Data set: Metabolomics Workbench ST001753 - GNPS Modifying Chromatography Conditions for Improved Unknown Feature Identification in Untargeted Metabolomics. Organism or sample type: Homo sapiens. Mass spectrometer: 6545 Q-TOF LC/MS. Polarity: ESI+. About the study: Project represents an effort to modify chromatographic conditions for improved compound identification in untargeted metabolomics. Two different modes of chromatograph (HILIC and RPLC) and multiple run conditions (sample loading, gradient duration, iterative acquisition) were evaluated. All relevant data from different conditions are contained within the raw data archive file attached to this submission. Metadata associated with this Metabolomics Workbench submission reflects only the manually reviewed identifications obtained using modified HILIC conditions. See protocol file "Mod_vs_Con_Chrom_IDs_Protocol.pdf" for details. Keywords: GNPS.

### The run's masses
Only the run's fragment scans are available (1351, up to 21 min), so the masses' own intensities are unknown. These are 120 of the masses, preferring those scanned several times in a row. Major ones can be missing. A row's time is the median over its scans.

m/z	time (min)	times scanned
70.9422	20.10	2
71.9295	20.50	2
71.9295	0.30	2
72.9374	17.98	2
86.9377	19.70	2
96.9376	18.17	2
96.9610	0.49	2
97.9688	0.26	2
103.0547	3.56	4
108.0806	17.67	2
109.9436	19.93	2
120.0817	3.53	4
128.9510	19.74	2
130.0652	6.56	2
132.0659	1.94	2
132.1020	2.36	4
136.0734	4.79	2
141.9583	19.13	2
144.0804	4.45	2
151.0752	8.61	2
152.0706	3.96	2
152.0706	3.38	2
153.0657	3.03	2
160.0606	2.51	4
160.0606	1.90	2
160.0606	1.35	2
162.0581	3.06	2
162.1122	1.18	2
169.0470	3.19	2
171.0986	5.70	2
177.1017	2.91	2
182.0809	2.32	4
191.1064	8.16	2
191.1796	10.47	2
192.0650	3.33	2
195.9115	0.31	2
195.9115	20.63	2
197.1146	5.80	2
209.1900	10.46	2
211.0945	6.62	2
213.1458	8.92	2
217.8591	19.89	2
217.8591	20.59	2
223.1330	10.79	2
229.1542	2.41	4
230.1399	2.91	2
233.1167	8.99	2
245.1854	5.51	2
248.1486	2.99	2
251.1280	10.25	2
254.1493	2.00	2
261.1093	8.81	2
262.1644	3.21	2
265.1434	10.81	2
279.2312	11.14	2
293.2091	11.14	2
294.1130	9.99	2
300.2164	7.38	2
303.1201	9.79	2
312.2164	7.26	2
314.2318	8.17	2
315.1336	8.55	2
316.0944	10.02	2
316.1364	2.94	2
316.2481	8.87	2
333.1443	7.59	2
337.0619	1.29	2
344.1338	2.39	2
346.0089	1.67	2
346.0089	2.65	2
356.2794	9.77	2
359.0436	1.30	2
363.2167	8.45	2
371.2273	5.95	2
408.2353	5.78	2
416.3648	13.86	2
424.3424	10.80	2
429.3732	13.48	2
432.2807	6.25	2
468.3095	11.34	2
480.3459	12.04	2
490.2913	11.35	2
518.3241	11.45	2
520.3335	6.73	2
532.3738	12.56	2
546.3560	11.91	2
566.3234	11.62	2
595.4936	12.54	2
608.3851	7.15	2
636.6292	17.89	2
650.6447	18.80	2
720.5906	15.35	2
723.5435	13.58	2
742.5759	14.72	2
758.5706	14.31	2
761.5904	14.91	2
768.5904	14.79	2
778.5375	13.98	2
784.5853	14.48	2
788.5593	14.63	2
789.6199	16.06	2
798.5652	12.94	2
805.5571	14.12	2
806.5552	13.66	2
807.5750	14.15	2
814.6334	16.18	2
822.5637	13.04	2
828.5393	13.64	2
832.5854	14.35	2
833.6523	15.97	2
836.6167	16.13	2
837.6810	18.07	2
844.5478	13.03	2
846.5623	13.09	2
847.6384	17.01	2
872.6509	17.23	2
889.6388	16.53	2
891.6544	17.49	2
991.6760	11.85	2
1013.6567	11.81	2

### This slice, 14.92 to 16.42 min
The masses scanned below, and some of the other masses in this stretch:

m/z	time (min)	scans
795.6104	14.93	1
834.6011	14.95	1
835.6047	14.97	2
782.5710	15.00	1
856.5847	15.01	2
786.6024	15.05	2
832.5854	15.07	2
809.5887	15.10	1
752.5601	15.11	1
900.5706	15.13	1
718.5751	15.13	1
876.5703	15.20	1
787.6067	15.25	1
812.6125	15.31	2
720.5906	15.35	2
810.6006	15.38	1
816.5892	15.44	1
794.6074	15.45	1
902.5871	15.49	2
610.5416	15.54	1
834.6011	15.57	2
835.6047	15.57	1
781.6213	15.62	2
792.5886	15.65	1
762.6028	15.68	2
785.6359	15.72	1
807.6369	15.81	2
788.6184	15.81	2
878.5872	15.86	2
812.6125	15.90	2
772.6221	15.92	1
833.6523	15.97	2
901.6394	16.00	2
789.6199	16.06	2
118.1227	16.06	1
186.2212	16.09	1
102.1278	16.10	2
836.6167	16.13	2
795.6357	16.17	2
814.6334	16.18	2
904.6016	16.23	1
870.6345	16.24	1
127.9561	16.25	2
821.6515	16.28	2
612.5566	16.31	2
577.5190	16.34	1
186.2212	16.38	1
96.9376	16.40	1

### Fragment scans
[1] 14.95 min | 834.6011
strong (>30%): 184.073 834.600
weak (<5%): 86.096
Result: Lipid PC 40:6 (C48H84NO8P, [M+H]+); chains and positions are not fixed.
Peak assignments: 834.600 C48H85NO8P+ precursor | 184.073 C5H15NO4P+

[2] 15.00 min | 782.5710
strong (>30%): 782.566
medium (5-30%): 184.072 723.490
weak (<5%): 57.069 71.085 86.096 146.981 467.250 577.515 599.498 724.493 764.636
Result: Ion formula C42H82NNaO8P+; adduct and structure open. Likely class: Glycerophospholipids.
Peak assignments: 782.566 C42H82NNaO8P+ precursor | 723.490 C39H73NaO8P+ loss of C3H9N | 599.498 C37H68NaO4+ | 577.515 C35H70NaO4+ | 146.981 C2H5NaO4P+ | 86.096 C5H12N+

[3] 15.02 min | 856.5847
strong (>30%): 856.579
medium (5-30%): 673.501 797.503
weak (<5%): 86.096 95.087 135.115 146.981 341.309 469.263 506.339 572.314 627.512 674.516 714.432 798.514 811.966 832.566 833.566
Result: Appears at about the same time as scan 1, and the two masses fit one molecule, C48H84NO8P, as [M+H]+ there and [M+Na]+ here. So this ion is probably C48H84NNaO8P+.

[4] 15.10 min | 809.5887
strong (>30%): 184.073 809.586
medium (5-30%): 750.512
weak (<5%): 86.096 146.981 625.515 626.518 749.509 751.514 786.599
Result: Precursor loses C3H9N to 750.512. Small ions: 86.096 C5H12N+.

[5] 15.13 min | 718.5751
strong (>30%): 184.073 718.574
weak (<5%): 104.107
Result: C40H81NO7P+; most likely C40H80NO7P as [M+H]+. No structure assigned. Likely class: Glycerophospholipids.
Peak assignments: 718.574 C40H81NO7P+ precursor | 184.073 C5H15NO4P+ | 104.107 C5H14NO+

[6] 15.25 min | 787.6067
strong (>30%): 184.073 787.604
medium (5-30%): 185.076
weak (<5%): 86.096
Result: Tentative composition C44H85NO8P+. What was isolated is the M+1 isotope of that ion.

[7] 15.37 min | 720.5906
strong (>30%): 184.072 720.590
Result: Likely the lipid PC O-32:0 (C40H82NO7P, [M+H]+).
Peak assignments: 720.590 C40H83NO7P+ precursor | 184.072 C5H15NO4P+

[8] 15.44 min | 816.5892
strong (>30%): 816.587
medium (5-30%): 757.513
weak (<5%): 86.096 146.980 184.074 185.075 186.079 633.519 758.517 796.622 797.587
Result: Tentative composition C46H84NNaO7P+. Likely class: Glycerophospholipids.
Peak assignments: 816.587 C46H84NNaO7P+ precursor | 757.513 C43H75NaO7P+ loss of C3H9N | 86.096 C5H12N+

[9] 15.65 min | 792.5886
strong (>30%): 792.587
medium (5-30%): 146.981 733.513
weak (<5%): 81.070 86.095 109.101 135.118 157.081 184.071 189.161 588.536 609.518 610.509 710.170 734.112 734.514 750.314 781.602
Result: Precursor loses C3H9N to 733.513. Small ions: 109.101 C8H13+, 81.070 C6H9+.

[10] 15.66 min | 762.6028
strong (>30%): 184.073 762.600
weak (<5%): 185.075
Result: PC 34:0, C42H84NO8P, [M+H]+; phosphatidylcholine by its class-specific fragments.
Peak assignments: 762.600 C42H85NO8P+ precursor | 184.073 C5H15NO4P+

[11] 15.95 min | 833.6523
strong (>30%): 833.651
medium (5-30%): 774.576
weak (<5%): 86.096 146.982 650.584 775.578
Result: C47H91N2NaO6P+; most likely C47H91N2O6P as [M+Na]+. No structure assigned. Likely class: Sphingolipids.
Peak assignments: 833.651 C47H91N2NaO6P+ precursor | 774.576 C44H82NNaO6P+ loss of C3H9N | 146.982 C2H5NaO4P+ | 86.096 C5H12N+

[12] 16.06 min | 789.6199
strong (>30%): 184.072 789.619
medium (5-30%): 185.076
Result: Likely the lipid PC 36:1 (C44H86NO8P, [M+H]+). What was isolated is the M+1 isotope of that ion.

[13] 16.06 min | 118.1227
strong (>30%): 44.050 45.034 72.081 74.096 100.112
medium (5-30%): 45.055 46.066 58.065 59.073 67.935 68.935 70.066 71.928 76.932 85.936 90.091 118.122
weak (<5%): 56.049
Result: Level 2: N,N-Diethylethanolamine | C6H15NO | [M+H]+ | OCCN(CC)CC A positional isomer or stereoisomer could give the same spectrum. (Organic nitrogen compounds > Organonitrogen compounds).
Peak assignments: 118.122 C6H16NO+ precursor | 100.112 C6H14N+ loss of H2O | 74.096 C4H12N+ loss of C2H4O | 72.081 C4H10N+ loss of C2H6O | 70.066 C4H8N+ | 58.065 C3H8N+ loss of C3H8O | 56.049 C3H6N+ | 46.066 C2H8N+ loss of C4H8O | 45.034 C2H5O+ loss of C4H11N | 44.050 C2H6N+ loss of C4H10O

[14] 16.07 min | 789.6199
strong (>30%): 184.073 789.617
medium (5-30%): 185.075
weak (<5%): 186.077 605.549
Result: Likely the lipid PC 36:1 (C44H86NO8P, [M+H]+). What was isolated is the M+1 isotope of that ion.

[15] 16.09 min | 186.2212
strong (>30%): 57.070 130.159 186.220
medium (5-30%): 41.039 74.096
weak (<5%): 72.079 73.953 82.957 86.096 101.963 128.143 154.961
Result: Ion formula C12H28N+; adduct and structure open. Likely class: Organonitrogen compounds.
Peak assignments: 186.220 C12H28N+ precursor | 130.159 C8H20N+ loss of C4H8 | 74.096 C4H12N+ | 57.070 C4H9+ | 41.039 C3H5+

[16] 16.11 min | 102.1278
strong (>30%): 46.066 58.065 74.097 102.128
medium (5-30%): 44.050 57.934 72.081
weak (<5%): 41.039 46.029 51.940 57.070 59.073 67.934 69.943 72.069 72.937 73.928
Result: Tentatively Triethylamine, CCN(CC)CC or a related isomer (C6H15N, [M+H]+). Likely class: Organonitrogen compounds.
Peak assignments: 102.128 C6H16N+ precursor | 74.097 C4H12N+ loss of C2H4 | 72.081 C4H10N+ loss of C2H6 | 58.065 C3H8N+ loss of C3H8 | 46.066 C2H8N+ loss of C4H8 | 44.050 C2H6N+ loss of C4H10 | 41.039 C3H5+
Candidates for C6H15N [M+H]+, with the chance of each: Triethylamine, CCN(CC)CC: 0.47 | something else: 0.53

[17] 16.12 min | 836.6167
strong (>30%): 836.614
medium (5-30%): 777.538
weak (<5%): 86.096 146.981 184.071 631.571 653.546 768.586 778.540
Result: Tentative composition C46H88NNaO8P+. Likely class: Glycerophospholipids.
Peak assignments: 836.614 C46H88NNaO8P+ precursor | 777.538 C43H79NaO8P+ loss of C3H9N | 146.981 C2H5NaO4P+ | 86.096 C5H12N+

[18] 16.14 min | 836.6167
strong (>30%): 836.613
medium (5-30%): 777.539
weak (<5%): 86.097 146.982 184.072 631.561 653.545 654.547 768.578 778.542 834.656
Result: Tentative composition C46H88NNaO8P+. Likely class: Glycerophospholipids.
Peak assignments: 836.613 C46H88NNaO8P+ precursor | 777.539 C43H79NaO8P+ loss of C3H9N | 631.561 C39H76NaO4+ | 146.982 C2H5NaO4P+ | 86.097 C5H12N+

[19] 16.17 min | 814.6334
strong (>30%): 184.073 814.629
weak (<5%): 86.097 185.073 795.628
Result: C46H89NO8P+; most likely C46H88NO8P as [M+H]+. No structure assigned. Likely class: Glycerophospholipids.
Peak assignments: 814.629 C46H89NO8P+ precursor | 184.073 C5H15NO4P+

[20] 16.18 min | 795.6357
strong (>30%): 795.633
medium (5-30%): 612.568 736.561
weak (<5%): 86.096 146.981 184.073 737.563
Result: C44H89N2NaO6P+; most likely C44H89N2O6P as [M+Na]+. No structure assigned. Likely class: Sphingolipids.
Peak assignments: 795.633 C44H89N2NaO6P+ precursor | 736.561 C41H80NNaO6P+ loss of C3H9N | 86.096 C5H12N+

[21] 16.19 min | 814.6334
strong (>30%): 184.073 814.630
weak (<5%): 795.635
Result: Level 3: PC 38:2 | C46H88NO8P | [M+H]+. Sum composition; the individual chains are not resolved.
Peak assignments: 814.630 C46H89NO8P+ precursor | 184.073 C5H15NO4P+

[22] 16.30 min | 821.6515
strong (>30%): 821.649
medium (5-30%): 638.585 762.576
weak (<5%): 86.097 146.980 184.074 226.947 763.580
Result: Likely the lipid SM 41:2;O2 (C46H91N2O6P, [M+Na]+).
Peak assignments: 821.649 C46H91N2NaO6P+ precursor | 762.576 C43H82NNaO6P+ loss of C3H9N | 86.097 C5H12N+

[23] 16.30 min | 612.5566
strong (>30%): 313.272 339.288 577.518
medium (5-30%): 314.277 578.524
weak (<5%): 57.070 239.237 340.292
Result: The fragments point to diacylglycerol: DG 16:0_18:1, C37H70O5, [M+NH4]+.
Peak assignments: 577.518 C37H69O4+ loss of H2O + NH3 | 339.288 C21H39O3+ | 313.272 C19H37O3+

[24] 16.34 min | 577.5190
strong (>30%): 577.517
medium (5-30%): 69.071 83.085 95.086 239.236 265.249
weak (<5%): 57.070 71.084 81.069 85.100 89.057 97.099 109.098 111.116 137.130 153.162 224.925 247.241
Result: Tentative composition C37H69O4+.
Peak assignments: 577.517 C37H69O4+ precursor | 247.241 C18H31+ | 239.236 C16H31O+ | 111.116 C8H15+ | 95.086 C7H11+ | 85.100 C6H13+ | 83.085 C6H11+ | 81.069 C6H9+ | 69.071 C5H9+ | 57.070 C4H9+

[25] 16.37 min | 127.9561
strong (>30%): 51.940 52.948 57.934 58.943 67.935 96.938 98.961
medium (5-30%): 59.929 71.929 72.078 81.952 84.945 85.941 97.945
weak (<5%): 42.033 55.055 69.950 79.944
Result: Reads as inorganic or metal-containing ion.

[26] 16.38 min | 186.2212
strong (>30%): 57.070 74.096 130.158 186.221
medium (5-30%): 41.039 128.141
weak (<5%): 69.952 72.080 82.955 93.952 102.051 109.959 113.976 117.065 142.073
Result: Ion formula C12H28N+; adduct and structure open. Likely class: Organonitrogen compounds.
Peak assignments: 186.221 C12H28N+ precursor | 130.158 C8H20N+ loss of C4H8 | 74.096 C4H12N+ | 72.080 C4H10N+ | 57.070 C4H9+ | 41.039 C3H5+

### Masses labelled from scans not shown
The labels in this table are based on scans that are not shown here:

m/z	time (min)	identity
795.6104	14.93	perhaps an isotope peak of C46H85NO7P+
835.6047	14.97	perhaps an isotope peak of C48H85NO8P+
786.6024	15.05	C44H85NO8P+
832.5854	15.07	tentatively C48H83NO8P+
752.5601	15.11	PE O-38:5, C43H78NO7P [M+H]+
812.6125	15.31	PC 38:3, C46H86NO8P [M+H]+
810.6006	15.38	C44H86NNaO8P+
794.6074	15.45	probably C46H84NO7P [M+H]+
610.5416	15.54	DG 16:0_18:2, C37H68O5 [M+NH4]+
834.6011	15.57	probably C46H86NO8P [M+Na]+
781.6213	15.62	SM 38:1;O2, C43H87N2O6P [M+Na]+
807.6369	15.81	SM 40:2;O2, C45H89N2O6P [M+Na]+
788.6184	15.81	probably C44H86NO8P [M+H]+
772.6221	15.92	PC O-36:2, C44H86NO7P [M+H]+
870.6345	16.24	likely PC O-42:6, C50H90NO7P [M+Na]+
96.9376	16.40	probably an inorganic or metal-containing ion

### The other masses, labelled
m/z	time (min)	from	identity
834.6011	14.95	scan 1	PC 40:6, C48H84NO8P [M+H]+
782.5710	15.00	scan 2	C42H82NNaO8P+
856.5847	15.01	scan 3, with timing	probably [M+Na]+ of the molecule that gives 834.6011 (PC 40:6)
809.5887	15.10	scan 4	unknown
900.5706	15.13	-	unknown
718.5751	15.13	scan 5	probably C40H80NO7P [M+H]+
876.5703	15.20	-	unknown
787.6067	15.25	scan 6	perhaps an isotope peak of C44H85NO8P+
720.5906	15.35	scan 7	likely PC O-32:0, C40H82NO7P [M+H]+
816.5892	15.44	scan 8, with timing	probably [M+Na]+ of the molecule that gives 794.6074 (C46H84NO7P)
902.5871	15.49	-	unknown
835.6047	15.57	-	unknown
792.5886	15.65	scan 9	unknown
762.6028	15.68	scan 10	PC 34:0, C42H84NO8P [M+H]+
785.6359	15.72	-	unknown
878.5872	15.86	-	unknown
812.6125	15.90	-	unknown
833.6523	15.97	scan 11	probably C47H91N2O6P [M+Na]+
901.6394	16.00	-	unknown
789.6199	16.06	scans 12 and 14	perhaps an isotope peak of C44H87NO8P+
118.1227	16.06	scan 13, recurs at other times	putatively N,N-Diethylethanolamine, C6H15NO [M+H]+, usually a lab contaminant (perhaps background, or a peak's tail)
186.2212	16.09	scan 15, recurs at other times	C12H28N+ (perhaps background, or a peak's tail)
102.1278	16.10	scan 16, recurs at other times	tentatively Triethylamine or an isomer, C6H15N [M+H]+, usually a lab contaminant (perhaps background, or a peak's tail)
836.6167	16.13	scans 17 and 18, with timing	probably [M+Na]+ of the molecule that gives 814.6334 (PC 38:2)
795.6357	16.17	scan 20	probably C44H89N2O6P [M+Na]+
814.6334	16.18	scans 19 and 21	PC 38:2, C46H88NO8P [M+H]+
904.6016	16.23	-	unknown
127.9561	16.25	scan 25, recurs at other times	probably an inorganic or metal-containing ion (perhaps background, or a peak's tail)
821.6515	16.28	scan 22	likely SM 41:2;O2, C46H91N2O6P [M+Na]+
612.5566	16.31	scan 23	DG 16:0_18:1, C37H70O5 [M+NH4]+
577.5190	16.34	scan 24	tentatively C37H69O4+
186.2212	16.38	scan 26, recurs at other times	C12H28N+ (perhaps background, or a peak's tail)

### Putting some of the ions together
- At 14.95 min, 2 masses probably come from one molecule, PC 40:6 (C48H84NO8P): 834.6011 [M+H]+ and 856.5847 [M+Na]+.
- At 15.45 min, 2 masses probably come from one molecule, C46H84NO7P: 794.6074 [M+H]+ and 816.5892 [M+Na]+.
- At 16.18 min, 2 masses probably come from one molecule, PC 38:2 (C46H88NO8P): 814.6334 [M+H]+ and 836.6167 [M+Na]+.